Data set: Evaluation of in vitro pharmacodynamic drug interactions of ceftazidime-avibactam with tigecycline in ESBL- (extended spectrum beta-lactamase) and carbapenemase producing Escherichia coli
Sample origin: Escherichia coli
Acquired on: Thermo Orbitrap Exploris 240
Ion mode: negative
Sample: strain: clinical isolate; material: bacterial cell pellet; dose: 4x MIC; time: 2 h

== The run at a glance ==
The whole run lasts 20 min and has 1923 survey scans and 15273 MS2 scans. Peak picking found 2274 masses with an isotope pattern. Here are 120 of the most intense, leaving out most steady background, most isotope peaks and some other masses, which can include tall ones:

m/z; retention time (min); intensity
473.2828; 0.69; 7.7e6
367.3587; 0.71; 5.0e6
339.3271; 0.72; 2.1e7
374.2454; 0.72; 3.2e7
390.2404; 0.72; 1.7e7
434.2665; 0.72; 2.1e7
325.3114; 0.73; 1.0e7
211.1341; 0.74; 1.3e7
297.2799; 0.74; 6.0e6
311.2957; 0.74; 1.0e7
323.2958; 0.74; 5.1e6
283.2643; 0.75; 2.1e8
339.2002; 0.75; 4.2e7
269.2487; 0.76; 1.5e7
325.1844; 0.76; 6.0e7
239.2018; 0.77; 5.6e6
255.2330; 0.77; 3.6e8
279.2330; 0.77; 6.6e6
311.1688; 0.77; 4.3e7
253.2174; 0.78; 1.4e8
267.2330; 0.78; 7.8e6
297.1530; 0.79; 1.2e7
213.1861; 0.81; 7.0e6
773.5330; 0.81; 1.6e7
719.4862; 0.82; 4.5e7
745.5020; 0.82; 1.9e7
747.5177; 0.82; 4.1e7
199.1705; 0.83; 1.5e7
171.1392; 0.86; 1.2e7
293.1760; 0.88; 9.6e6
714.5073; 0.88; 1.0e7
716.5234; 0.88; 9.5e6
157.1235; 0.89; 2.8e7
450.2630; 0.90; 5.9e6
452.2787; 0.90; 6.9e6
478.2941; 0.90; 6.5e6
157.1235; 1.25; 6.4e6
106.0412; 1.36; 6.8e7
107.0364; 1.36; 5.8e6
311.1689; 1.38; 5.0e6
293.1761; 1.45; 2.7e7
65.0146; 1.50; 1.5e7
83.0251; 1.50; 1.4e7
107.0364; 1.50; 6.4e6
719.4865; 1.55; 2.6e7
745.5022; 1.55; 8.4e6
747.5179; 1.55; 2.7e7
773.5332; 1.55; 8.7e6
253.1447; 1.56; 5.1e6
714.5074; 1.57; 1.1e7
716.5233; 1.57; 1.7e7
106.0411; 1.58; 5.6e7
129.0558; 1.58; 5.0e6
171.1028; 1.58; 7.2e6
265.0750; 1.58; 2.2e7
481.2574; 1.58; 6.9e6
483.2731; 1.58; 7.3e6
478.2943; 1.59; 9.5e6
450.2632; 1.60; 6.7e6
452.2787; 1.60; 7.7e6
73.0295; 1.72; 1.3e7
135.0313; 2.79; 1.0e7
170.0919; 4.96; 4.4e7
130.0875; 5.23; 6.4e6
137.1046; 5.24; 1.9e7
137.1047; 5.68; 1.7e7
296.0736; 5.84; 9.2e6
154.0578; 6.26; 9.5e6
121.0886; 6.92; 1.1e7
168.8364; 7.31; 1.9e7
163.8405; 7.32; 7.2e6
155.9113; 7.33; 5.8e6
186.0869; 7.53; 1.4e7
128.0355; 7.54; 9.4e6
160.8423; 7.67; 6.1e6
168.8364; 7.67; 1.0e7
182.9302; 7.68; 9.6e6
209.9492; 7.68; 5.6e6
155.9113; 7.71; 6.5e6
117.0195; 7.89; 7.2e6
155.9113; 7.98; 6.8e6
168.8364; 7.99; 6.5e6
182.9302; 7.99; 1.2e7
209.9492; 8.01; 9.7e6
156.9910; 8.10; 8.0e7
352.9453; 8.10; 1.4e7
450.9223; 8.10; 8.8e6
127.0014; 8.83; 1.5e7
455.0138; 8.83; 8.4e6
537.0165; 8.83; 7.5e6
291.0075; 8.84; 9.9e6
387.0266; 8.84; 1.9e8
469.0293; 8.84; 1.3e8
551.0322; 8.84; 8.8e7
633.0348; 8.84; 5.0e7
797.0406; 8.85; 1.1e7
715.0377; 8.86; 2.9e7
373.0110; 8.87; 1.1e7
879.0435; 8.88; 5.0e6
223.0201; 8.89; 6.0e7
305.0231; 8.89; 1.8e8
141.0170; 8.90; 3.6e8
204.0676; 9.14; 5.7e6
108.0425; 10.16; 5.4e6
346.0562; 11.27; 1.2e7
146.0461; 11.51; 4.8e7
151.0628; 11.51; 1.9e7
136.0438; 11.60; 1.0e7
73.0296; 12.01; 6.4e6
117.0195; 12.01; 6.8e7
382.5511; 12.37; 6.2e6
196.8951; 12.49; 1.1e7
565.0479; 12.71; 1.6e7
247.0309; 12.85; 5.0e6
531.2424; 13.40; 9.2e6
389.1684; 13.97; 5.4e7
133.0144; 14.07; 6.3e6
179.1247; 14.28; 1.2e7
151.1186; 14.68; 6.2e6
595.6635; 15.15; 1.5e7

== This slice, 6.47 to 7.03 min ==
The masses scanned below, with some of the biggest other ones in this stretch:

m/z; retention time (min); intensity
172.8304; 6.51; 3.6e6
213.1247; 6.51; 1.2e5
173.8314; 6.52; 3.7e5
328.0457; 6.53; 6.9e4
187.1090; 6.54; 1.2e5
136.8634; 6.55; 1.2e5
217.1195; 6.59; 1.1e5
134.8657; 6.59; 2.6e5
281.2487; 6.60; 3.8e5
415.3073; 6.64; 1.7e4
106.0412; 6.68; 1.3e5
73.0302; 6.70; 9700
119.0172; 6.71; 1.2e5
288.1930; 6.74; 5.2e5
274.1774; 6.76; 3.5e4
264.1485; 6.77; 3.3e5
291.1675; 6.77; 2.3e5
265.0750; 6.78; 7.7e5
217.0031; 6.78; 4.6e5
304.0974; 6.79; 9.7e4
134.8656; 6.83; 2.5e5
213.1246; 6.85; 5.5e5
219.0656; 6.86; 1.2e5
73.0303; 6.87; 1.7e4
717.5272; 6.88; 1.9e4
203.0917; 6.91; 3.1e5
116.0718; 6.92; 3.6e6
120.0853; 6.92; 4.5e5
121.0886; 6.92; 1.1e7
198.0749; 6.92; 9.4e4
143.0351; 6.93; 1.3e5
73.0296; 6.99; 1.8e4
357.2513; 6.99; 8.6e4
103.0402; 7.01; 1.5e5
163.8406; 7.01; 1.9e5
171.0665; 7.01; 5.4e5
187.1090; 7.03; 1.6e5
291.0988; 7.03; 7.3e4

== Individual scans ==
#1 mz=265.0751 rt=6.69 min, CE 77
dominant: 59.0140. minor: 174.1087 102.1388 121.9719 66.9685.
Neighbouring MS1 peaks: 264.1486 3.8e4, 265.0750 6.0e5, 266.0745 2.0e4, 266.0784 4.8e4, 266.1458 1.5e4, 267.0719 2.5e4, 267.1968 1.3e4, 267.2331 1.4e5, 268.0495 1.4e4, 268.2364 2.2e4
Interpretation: Likely formula C10H18O6S ([M-H]-, ion C10H17O6S-). A better scan would help confirm this. (p = 0.73).
Peak assignments: 59.0140 C2H3O2-

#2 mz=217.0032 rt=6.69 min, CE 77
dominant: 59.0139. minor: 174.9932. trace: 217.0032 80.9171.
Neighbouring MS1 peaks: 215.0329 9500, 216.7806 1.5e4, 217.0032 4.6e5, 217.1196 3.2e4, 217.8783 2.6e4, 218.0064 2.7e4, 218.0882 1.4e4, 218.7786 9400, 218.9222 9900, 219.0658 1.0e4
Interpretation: Tentative composition C4H9O8S-. Another ion of the same compound would help confirm this. (p = 0.65).
Peak assignments: 59.0139 C2H3O2-; 217.0032 precursor

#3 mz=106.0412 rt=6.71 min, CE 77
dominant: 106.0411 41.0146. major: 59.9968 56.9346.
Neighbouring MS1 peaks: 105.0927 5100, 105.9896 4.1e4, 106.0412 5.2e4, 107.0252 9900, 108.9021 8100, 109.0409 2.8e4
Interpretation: Likely formula C5H5N3 ([M-H]-, ion C5H4N3-).

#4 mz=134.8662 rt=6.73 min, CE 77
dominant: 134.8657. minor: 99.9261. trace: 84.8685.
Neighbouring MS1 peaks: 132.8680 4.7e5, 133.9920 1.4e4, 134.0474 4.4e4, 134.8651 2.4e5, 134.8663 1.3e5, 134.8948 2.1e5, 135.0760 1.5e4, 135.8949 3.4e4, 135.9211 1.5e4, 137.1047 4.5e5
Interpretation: Likely inorganic or metal-containing ion. A better scan would help confirm this. (p = 0.78) The spectrum may be mixed.

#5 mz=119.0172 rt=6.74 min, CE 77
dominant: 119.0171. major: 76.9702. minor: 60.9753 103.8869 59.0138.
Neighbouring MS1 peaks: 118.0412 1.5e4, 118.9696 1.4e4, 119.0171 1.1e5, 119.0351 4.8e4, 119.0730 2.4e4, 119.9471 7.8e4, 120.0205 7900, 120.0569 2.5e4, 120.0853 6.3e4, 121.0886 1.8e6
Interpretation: Tentative composition C4H7O2S-. A better scan would help confirm this. (p = 0.86).
Peak assignments: 59.0138 C2H3O2- (C2H4S lost); 60.9753 CHOS- (C3H6O lost); 76.9702 CHO2S- (C3H6 lost); 119.0171 precursor

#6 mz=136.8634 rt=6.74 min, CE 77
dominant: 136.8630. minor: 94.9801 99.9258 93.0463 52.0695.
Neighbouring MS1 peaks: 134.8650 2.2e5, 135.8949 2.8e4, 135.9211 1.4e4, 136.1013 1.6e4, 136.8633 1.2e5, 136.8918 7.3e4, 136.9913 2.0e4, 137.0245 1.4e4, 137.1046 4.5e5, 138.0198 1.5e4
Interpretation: Likely inorganic or metal-containing ion. A better scan would help confirm this. (p = 0.69) The spectrum may be mixed.

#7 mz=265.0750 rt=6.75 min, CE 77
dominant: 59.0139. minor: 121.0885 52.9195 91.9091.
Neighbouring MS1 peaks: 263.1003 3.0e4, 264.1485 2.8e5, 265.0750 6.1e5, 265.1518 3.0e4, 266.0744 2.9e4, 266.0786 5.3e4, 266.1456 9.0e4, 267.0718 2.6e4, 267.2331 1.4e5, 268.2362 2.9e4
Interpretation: Tentative composition C10H17O6S-. A better scan would help confirm this. (p = 0.86).
Peak assignments: 59.0139 C2H3O2-

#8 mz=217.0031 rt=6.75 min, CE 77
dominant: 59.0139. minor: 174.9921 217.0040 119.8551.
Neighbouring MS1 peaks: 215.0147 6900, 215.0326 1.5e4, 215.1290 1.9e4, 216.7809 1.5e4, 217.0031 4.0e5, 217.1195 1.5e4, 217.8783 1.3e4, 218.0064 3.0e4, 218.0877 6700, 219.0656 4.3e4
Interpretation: Tentative composition C4H9O8S-. Another ion of the same compound would help confirm this. (p = 0.72).
Peak assignments: 59.0139 C2H3O2-; 174.9921 C2H7O7S- (C2H2O lost); 217.0040 precursor

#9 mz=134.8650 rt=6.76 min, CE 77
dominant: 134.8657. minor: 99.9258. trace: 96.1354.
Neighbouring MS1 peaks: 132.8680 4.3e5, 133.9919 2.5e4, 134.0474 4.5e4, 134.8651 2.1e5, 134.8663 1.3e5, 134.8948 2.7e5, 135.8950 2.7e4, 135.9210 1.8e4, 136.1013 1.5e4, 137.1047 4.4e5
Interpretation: Likely inorganic or metal-containing ion. A better scan would help confirm this. (p = 0.78) The spectrum may be mixed.

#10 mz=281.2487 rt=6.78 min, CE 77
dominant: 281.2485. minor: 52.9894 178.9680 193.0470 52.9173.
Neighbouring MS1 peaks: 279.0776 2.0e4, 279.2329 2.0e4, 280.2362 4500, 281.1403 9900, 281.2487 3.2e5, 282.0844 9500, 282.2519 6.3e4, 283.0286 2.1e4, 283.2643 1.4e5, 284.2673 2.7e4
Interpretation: Composition C18H33O2-; not identified further.

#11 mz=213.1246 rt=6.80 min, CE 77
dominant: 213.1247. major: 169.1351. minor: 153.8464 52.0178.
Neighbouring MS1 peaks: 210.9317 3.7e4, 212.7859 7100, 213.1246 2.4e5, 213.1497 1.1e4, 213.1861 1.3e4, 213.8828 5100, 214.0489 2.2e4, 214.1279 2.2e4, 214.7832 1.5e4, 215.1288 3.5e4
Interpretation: Likely formula C10H18N2O3 ([M-H]-, ion C10H17N2O3-).

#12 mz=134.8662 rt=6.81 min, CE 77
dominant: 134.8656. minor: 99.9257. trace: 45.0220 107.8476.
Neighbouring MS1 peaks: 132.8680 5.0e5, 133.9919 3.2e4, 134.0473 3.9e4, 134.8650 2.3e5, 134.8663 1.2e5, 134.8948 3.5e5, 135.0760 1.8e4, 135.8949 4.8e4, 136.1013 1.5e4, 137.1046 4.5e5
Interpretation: Likely inorganic or metal-containing ion. A better scan would help confirm this. (p = 0.78) The spectrum may be mixed.

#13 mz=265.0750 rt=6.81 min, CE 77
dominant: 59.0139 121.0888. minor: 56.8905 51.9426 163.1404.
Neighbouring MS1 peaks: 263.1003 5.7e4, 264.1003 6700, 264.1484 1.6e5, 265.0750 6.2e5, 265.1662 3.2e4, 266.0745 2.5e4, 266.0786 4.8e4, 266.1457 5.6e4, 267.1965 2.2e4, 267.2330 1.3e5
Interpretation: Composition C10H17O6S-; not identified further. A better scan would help confirm this. Some main peaks are unassigned, so the spectrum may be mixed.

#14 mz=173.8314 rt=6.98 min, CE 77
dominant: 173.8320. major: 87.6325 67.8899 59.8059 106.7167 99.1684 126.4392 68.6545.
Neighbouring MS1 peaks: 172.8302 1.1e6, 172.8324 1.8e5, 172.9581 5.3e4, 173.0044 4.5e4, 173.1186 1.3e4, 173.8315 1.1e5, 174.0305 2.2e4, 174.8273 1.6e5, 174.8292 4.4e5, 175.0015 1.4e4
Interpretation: Likely inorganic or metal-containing ion. A better scan would help confirm this. (p = 0.78)

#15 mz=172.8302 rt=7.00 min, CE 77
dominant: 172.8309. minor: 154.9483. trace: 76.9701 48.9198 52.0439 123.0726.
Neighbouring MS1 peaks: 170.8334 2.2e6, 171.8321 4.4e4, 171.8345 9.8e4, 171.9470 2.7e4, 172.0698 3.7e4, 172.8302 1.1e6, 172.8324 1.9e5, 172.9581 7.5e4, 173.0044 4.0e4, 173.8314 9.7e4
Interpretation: Likely inorganic or metal-containing ion. (p = 0.80)

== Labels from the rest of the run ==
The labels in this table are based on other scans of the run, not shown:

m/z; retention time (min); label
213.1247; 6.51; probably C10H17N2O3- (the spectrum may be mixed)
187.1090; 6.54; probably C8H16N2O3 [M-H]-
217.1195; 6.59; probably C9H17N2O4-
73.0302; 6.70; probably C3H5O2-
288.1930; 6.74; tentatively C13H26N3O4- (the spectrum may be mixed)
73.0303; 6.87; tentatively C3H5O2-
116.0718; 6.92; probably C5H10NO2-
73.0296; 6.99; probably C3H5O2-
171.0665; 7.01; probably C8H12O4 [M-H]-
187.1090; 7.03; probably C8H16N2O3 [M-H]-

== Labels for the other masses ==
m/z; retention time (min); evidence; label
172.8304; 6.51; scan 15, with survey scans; probably an isotope peak of 170.8334
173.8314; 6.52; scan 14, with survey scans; probably an isotope peak of 170.8334
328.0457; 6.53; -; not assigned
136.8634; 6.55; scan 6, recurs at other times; probably an inorganic or metal-containing ion (perhaps background, or a peak's tail)
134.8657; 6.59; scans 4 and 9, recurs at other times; probably an inorganic or metal-containing ion (perhaps background, or a peak's tail)
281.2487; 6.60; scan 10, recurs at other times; probably C18H33O2- (perhaps background, or a peak's tail)
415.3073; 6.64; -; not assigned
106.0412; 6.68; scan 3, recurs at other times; probably C5H5N3 [M-H]- (perhaps background, or a peak's tail)
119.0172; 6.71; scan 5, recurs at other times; tentatively C4H7O2S- (perhaps background, or a peak's tail)
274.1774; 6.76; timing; probably [M+HCOO]- of the molecule that gives 288.1930 (tentatively C11H23N3O2)
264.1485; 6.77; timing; probably [M+Cl]- of the molecule that gives 288.1930 (tentatively C11H23N3O2)
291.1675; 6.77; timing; probably [M+NO3]- of the molecule that gives 288.1930 (tentatively C11H23N3O2)
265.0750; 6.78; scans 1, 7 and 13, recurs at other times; probably C10H18O6S [M-H]- (perhaps background, or a peak's tail)
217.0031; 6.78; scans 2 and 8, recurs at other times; tentatively C4H9O8S- (perhaps background, or a peak's tail)
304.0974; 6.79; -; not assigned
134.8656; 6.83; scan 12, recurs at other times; probably an inorganic or metal-containing ion (perhaps background, or a peak's tail)
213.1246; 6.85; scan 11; probably C10H18N2O3 [M-H]-
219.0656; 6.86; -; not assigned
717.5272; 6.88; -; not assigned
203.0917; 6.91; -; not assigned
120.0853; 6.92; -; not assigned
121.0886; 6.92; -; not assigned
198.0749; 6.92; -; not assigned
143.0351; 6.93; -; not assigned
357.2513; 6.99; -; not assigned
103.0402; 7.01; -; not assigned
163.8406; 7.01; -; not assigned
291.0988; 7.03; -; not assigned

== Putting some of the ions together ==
- At 6.74 min, 4 masses probably come from one molecule, C11H23N3O2: 288.1930 [M+CH3COO]-, 274.1774 [M+HCOO]-, 264.1485 [M+Cl]- and 291.1675 [M+NO3]-.